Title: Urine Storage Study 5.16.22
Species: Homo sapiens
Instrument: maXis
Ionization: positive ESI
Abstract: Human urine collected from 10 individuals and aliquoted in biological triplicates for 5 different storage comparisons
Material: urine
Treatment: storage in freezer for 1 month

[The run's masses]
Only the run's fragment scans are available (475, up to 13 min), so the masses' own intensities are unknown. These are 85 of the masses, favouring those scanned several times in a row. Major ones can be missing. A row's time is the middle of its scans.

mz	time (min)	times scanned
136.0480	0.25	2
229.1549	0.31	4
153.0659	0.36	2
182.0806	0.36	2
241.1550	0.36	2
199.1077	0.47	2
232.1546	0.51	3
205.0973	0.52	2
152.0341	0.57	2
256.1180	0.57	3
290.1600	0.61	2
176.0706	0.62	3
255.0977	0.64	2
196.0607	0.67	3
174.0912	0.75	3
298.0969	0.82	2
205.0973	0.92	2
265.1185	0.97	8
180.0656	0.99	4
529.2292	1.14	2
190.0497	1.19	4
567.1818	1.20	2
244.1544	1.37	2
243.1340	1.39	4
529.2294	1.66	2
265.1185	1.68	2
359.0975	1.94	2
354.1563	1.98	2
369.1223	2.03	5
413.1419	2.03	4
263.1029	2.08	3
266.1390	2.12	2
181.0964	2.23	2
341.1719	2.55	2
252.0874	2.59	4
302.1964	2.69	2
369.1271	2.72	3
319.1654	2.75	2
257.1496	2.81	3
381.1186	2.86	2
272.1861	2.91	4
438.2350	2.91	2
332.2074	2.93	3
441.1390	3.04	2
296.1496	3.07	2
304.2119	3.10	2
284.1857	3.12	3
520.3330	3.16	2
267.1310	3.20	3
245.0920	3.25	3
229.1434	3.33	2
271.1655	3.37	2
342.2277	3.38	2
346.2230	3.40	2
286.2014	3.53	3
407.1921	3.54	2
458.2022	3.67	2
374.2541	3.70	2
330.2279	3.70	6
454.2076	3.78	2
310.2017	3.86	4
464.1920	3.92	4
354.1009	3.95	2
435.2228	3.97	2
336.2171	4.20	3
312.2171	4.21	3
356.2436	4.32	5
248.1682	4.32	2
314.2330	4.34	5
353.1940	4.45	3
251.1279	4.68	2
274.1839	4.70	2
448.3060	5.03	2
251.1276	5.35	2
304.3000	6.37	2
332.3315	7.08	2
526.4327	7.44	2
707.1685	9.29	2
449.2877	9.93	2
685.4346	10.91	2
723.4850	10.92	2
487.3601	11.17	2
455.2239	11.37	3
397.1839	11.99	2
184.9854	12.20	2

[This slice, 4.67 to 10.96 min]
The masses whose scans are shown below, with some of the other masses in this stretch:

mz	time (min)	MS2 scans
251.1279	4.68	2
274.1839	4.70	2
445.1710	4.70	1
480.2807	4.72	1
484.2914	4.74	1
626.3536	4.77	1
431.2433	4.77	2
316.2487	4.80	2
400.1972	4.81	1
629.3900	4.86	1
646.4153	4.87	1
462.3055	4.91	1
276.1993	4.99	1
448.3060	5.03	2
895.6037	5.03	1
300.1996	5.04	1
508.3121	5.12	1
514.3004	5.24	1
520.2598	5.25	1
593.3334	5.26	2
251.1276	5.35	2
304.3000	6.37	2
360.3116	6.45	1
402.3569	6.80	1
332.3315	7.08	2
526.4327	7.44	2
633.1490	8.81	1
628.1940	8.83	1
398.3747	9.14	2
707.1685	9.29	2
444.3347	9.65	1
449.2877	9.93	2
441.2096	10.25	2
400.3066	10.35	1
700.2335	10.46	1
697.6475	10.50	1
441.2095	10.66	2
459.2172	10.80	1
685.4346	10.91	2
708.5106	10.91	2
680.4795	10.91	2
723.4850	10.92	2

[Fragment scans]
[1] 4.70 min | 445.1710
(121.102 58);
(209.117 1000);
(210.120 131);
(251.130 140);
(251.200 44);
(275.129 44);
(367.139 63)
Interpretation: Likely formula C20H28O11 ([M+H]+, ion C20H29O11+).
Chance of each structure for C20H28O11 [M+H]+: CCCCCc1oc(CCC(=O)OC2OC(C(=O)O)C(O)C(O)C2O)c(C(=O)O)c1C (in silico), p=0.11 | something else, p=0.89
Peak formulas, by exact mass: 121.102 C9H13+ | 209.117 C12H17O3+ | 251.200 C16H27O2+ | 275.129 C16H19O4+ | 367.139 C18H23O8+

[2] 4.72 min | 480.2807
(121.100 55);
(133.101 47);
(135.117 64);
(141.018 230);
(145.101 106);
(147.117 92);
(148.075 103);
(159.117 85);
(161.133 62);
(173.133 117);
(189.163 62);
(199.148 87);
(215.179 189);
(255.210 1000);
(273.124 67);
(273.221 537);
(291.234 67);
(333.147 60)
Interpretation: Tentative composition C22H42NO10+. A better scan would help confirm this.
Peak formulas, by exact mass: 133.101 C10H13+ | 135.117 C10H15+ | 141.018 C6H5O4+ | 145.101 C11H13+ | 147.117 C11H15+ | 159.117 C12H15+ | 161.133 C12H17+ | 173.133 C13H17+ | 199.148 C15H19+ | 215.179 C16H23+ | 255.210 C19H27+ | 273.221 C19H29O+

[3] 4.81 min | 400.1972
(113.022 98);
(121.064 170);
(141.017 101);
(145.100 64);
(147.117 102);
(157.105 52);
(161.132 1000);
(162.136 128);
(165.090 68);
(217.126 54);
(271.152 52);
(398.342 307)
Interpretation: Likely CC(C)Cc1ccc(C(C)C(=O)OC2OC(C(=O)O)C(O)C(O)C2O)cc1 or a close isomer (C19H26O8, [M+NH4]+).
Peak formulas, by exact mass: 121.064 C8H9O+ | 141.017 C6H5O4+ | 147.117 C11H15+ | 161.132 C12H17+ | 165.090 C10H13O2+

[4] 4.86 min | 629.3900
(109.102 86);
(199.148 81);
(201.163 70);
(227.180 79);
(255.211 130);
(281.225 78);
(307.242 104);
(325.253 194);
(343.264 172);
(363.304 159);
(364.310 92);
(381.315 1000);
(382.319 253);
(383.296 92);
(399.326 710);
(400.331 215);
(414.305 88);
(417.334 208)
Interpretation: Likely formula C33H56O11 ([M+H]+, ion C33H57O11+).

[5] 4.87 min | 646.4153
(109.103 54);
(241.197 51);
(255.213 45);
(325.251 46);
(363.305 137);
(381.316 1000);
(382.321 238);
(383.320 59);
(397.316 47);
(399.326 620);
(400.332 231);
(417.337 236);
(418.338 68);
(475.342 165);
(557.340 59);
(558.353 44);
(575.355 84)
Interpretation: Comes out with scan 4, and together they fit one molecule, C33H56O11, as [M+H]+ there and [M+NH4]+ here. So this ion is probably C33H60NO11+.

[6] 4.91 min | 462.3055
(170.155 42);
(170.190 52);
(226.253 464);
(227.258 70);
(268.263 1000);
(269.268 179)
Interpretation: By mass alone: 170.190 C11H24N+. Formula candidates: C23H44NO8+ 0.32. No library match.

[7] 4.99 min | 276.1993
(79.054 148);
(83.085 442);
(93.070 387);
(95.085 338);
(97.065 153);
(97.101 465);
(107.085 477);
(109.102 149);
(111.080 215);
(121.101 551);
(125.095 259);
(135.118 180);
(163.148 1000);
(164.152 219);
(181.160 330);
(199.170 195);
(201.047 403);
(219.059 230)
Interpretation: Formula candidates: C14H30NO2S+ 0.67. The first would be C14H29NO2S as [M+H]+. Under C14H30NO2S+: assigned product ions: 199.170 C12H23O2+, 163.148 C12H19+, 135.118 C10H15+, 125.095 C8H13O+, 121.101 C9H13+, 111.080 C7H11O+, 109.102 C8H13+, 107.085 C8H11+, 97.101 C7H13+, 97.065 C6H9O+, 95.085 C7H11+, 93.070 C7H9+, 83.085 C6H11+, 79.054 C6H7+. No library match.

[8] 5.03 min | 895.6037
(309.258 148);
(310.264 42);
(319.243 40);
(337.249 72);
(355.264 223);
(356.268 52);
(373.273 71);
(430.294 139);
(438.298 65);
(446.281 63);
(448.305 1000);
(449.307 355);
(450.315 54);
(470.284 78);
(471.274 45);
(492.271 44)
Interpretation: Tentative composition C52H83N2O10+.
Peak formulas, by exact mass: 309.258 C23H33+ | 319.243 C24H31+ | 337.249 C19H33N2O3+ | 355.264 C24H35O2+ | 373.273 C24H37O3+ | 430.294 C26H40NO4+ | 438.298 C28H40NO3+ | 448.305 C26H42NO5+ | 450.315 C33H40N+ | 470.284 C35H36N+ | 471.274 C28H39O6+

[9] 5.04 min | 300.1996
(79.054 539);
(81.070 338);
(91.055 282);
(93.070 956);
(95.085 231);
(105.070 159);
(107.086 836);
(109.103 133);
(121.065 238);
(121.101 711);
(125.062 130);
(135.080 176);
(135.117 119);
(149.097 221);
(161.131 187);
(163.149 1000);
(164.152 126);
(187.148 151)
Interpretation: Tentative composition C16H30NO2S+.
Peak formulas, by exact mass: 79.054 C6H7+ | 81.070 C6H9+ | 91.055 C7H7+ | 93.070 C7H9+ | 95.085 C7H11+ | 105.070 C8H9+ | 107.086 C8H11+ | 121.065 C8H9O+ | 121.101 C9H13+ | 135.080 C9H11O+ | 135.117 C10H15+ | 163.149 C12H19+ | 187.148 C14H19+

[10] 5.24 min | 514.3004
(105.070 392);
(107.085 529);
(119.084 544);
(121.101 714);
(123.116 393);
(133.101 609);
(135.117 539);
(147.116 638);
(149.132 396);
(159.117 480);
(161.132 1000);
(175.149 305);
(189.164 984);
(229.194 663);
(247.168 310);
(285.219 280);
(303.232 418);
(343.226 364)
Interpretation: By mass alone: 161.132 C12H17+, 159.117 C12H15+, 149.132 C11H17+, 147.116 C11H15+, 135.117 C10H15+, 133.101 C10H13+, 121.101 C9H13+, 107.085 C8H11+, 105.070 C8H9+. Formula: undetermined. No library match.

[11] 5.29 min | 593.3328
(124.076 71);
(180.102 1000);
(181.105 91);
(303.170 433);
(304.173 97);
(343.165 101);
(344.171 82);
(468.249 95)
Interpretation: Tentatively Urobilinogen, CCC1=C(C)C(Cc2[nH]c(Cc3[nH]c(CC4NC(=O)C(C)=C4CC)c(C)c3CCC(=O)O)c(CCC(=O)O)c2C)NC1=O (C33H44N4O6, [M+H]+).
Chance of each structure for C33H44N4O6 [M+H]+: Urobilinogen, CCC1=C(C)C(Cc2[nH]c(Cc3[nH]c(CC4NC(=O)C(C)=C4CC)c(C)c3CCC(=O)O)c(CCC(=O)O)c2C)NC1=O, p=0.65 | CCC1=C(C)C(Cc2[nH]c(Cc3[nH]c(CC4NC(=O)C(CC)=C4C)c(C)c3CCC(=O)O)c(CCC(=O)O)c2C)NC1=O, p=0.06 | something else, p=0.29
Peak formulas, by exact mass: 124.076 C7H10NO+ | 180.102 C10H14NO2+ | 303.170 C17H23N2O3+ | 343.165 C19H23N2O4+ | 468.249 C26H34N3O5+

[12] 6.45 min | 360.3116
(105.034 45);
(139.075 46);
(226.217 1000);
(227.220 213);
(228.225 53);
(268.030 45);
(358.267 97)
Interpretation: Tentative composition C20H42NO4+.
Chance of each structure for C20H41NO4 [M+H]+: N-[2-[2-(2-hydroxypropoxy)propoxy]ethyl]dodecanamide, CCCCCCCCCCCC(=O)NCCOCC(C)OCC(C)O, p=0.13 | something else, p=0.87
Peak formulas, by exact mass: 105.034 C7H5O+ | 139.075 C8H11O2+ | 226.217 C14H28NO+

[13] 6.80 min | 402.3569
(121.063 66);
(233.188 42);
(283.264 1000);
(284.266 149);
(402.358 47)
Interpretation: [M]+ of C23H48NO4; a weak lead is 2-hexadecanoyloxyethyl-bis(2-hydroxyethyl)-methylazanium, CCCCCCCCCCCCCCCC(=O)OCC[N+](C)(CCO)CCO or something close to it. A better scan would help confirm this.
Peak formulas, by exact mass: 283.264 C18H35O2+ | 402.358 precursor

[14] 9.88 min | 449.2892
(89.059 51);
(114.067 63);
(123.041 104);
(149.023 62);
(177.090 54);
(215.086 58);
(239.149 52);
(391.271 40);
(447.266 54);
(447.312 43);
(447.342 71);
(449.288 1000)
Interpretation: Tentative composition C24H42NaO6+. This ion alone may not settle the call.
Peak formulas, by exact mass: 123.041 C5H8NaO2+ | 149.023 C8H5O3+ | 239.149 C10H23O6+ | 449.288 precursor

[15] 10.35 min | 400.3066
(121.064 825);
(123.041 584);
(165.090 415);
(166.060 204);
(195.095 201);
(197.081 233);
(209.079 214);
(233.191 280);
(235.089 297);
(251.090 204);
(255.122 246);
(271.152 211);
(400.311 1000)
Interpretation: The ion is C22H42NO5+. A better scan would help confirm this.

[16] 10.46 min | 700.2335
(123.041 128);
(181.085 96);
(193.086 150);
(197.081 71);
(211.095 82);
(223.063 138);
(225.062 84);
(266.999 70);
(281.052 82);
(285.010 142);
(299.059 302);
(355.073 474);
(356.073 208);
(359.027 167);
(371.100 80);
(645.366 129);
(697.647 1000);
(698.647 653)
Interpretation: Likely siloxane background ion.

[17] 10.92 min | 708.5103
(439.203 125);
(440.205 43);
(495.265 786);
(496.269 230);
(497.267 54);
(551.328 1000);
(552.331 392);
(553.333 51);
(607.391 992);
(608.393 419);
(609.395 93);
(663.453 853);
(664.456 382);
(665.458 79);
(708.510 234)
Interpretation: Neutral losses: C2H7N to 663.453. Formula candidates: C46H66N3O3+ 0.08. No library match.

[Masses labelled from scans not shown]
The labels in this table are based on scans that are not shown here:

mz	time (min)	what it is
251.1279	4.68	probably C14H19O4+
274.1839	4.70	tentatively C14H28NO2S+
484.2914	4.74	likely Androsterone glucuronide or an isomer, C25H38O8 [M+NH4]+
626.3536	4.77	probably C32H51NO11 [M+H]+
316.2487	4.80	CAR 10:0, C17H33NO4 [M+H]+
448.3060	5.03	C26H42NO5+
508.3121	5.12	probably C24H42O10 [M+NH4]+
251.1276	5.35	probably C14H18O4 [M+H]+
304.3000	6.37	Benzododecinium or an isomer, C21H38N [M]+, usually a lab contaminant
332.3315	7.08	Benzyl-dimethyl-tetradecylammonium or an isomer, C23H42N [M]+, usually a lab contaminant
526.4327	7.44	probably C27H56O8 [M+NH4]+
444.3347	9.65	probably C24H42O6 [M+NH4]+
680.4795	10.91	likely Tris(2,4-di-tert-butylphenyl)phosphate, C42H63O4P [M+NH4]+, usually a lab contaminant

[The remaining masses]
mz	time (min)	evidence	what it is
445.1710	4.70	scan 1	probably C20H28O11 [M+H]+
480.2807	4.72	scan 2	tentatively C22H42NO10+
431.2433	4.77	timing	probably [M+H-2H2O]+ of the molecule that gives 484.2914 (likely Androsterone glucuronide or an isomer)
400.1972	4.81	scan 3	likely CC(C)Cc1ccc(C(C)C(=O)OC2OC(C(=O)O)C(O)C(O)C2O)cc1 or an isomer, C19H26O8 [M+NH4]+
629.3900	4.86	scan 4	probably C33H56O11 [M+H]+
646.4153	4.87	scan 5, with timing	probably [M+NH4]+ of the molecule that gives 629.3900 (C33H56O11)
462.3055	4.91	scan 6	not assigned
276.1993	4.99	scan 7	not assigned
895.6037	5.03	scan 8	tentatively C52H83N2O10+
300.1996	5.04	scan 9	tentatively C16H30NO2S+
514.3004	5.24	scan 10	not assigned
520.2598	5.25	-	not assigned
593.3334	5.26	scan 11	tentatively Urobilinogen, C33H44N4O6 [M+H]+
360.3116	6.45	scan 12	tentatively C20H42NO4+
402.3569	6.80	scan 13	tentatively 2-hexadecanoyloxyethyl-bis(2-hydroxyethyl)-methylazanium or an isomer, C23H48NO4 [M]+, usually a lab contaminant
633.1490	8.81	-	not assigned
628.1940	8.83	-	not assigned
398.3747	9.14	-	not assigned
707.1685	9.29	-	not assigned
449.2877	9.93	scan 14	tentatively C24H42NaO6+
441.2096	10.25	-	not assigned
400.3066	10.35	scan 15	probably C22H42NO5+
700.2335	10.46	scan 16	probably a siloxane background ion
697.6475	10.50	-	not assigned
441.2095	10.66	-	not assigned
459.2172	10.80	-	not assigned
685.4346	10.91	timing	probably [M+Na]+ of the molecule that gives 680.4795 (likely Tris(2,4-di-tert-butylphenyl)phosphate), usually a lab contaminant
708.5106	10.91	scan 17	not assigned
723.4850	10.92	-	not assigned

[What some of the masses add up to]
- At 4.74 min, 2 masses probably come from one molecule, likely Androsterone glucuronide or an isomer (C25H38O8): 484.2914 [M+NH4]+ and 431.2433 [M+H-2H2O]+.
- At 4.86 min, 2 masses probably come from one molecule, C33H56O11: 629.3900 [M+H]+ and 646.4153 [M+NH4]+.
- At 10.91 min, 2 masses probably come from one molecule, likely Tris(2,4-di-tert-butylphenyl)phosphate (C42H63O4P), usually a lab contaminant: 680.4795 [M+NH4]+ and 685.4346 [M+Na]+.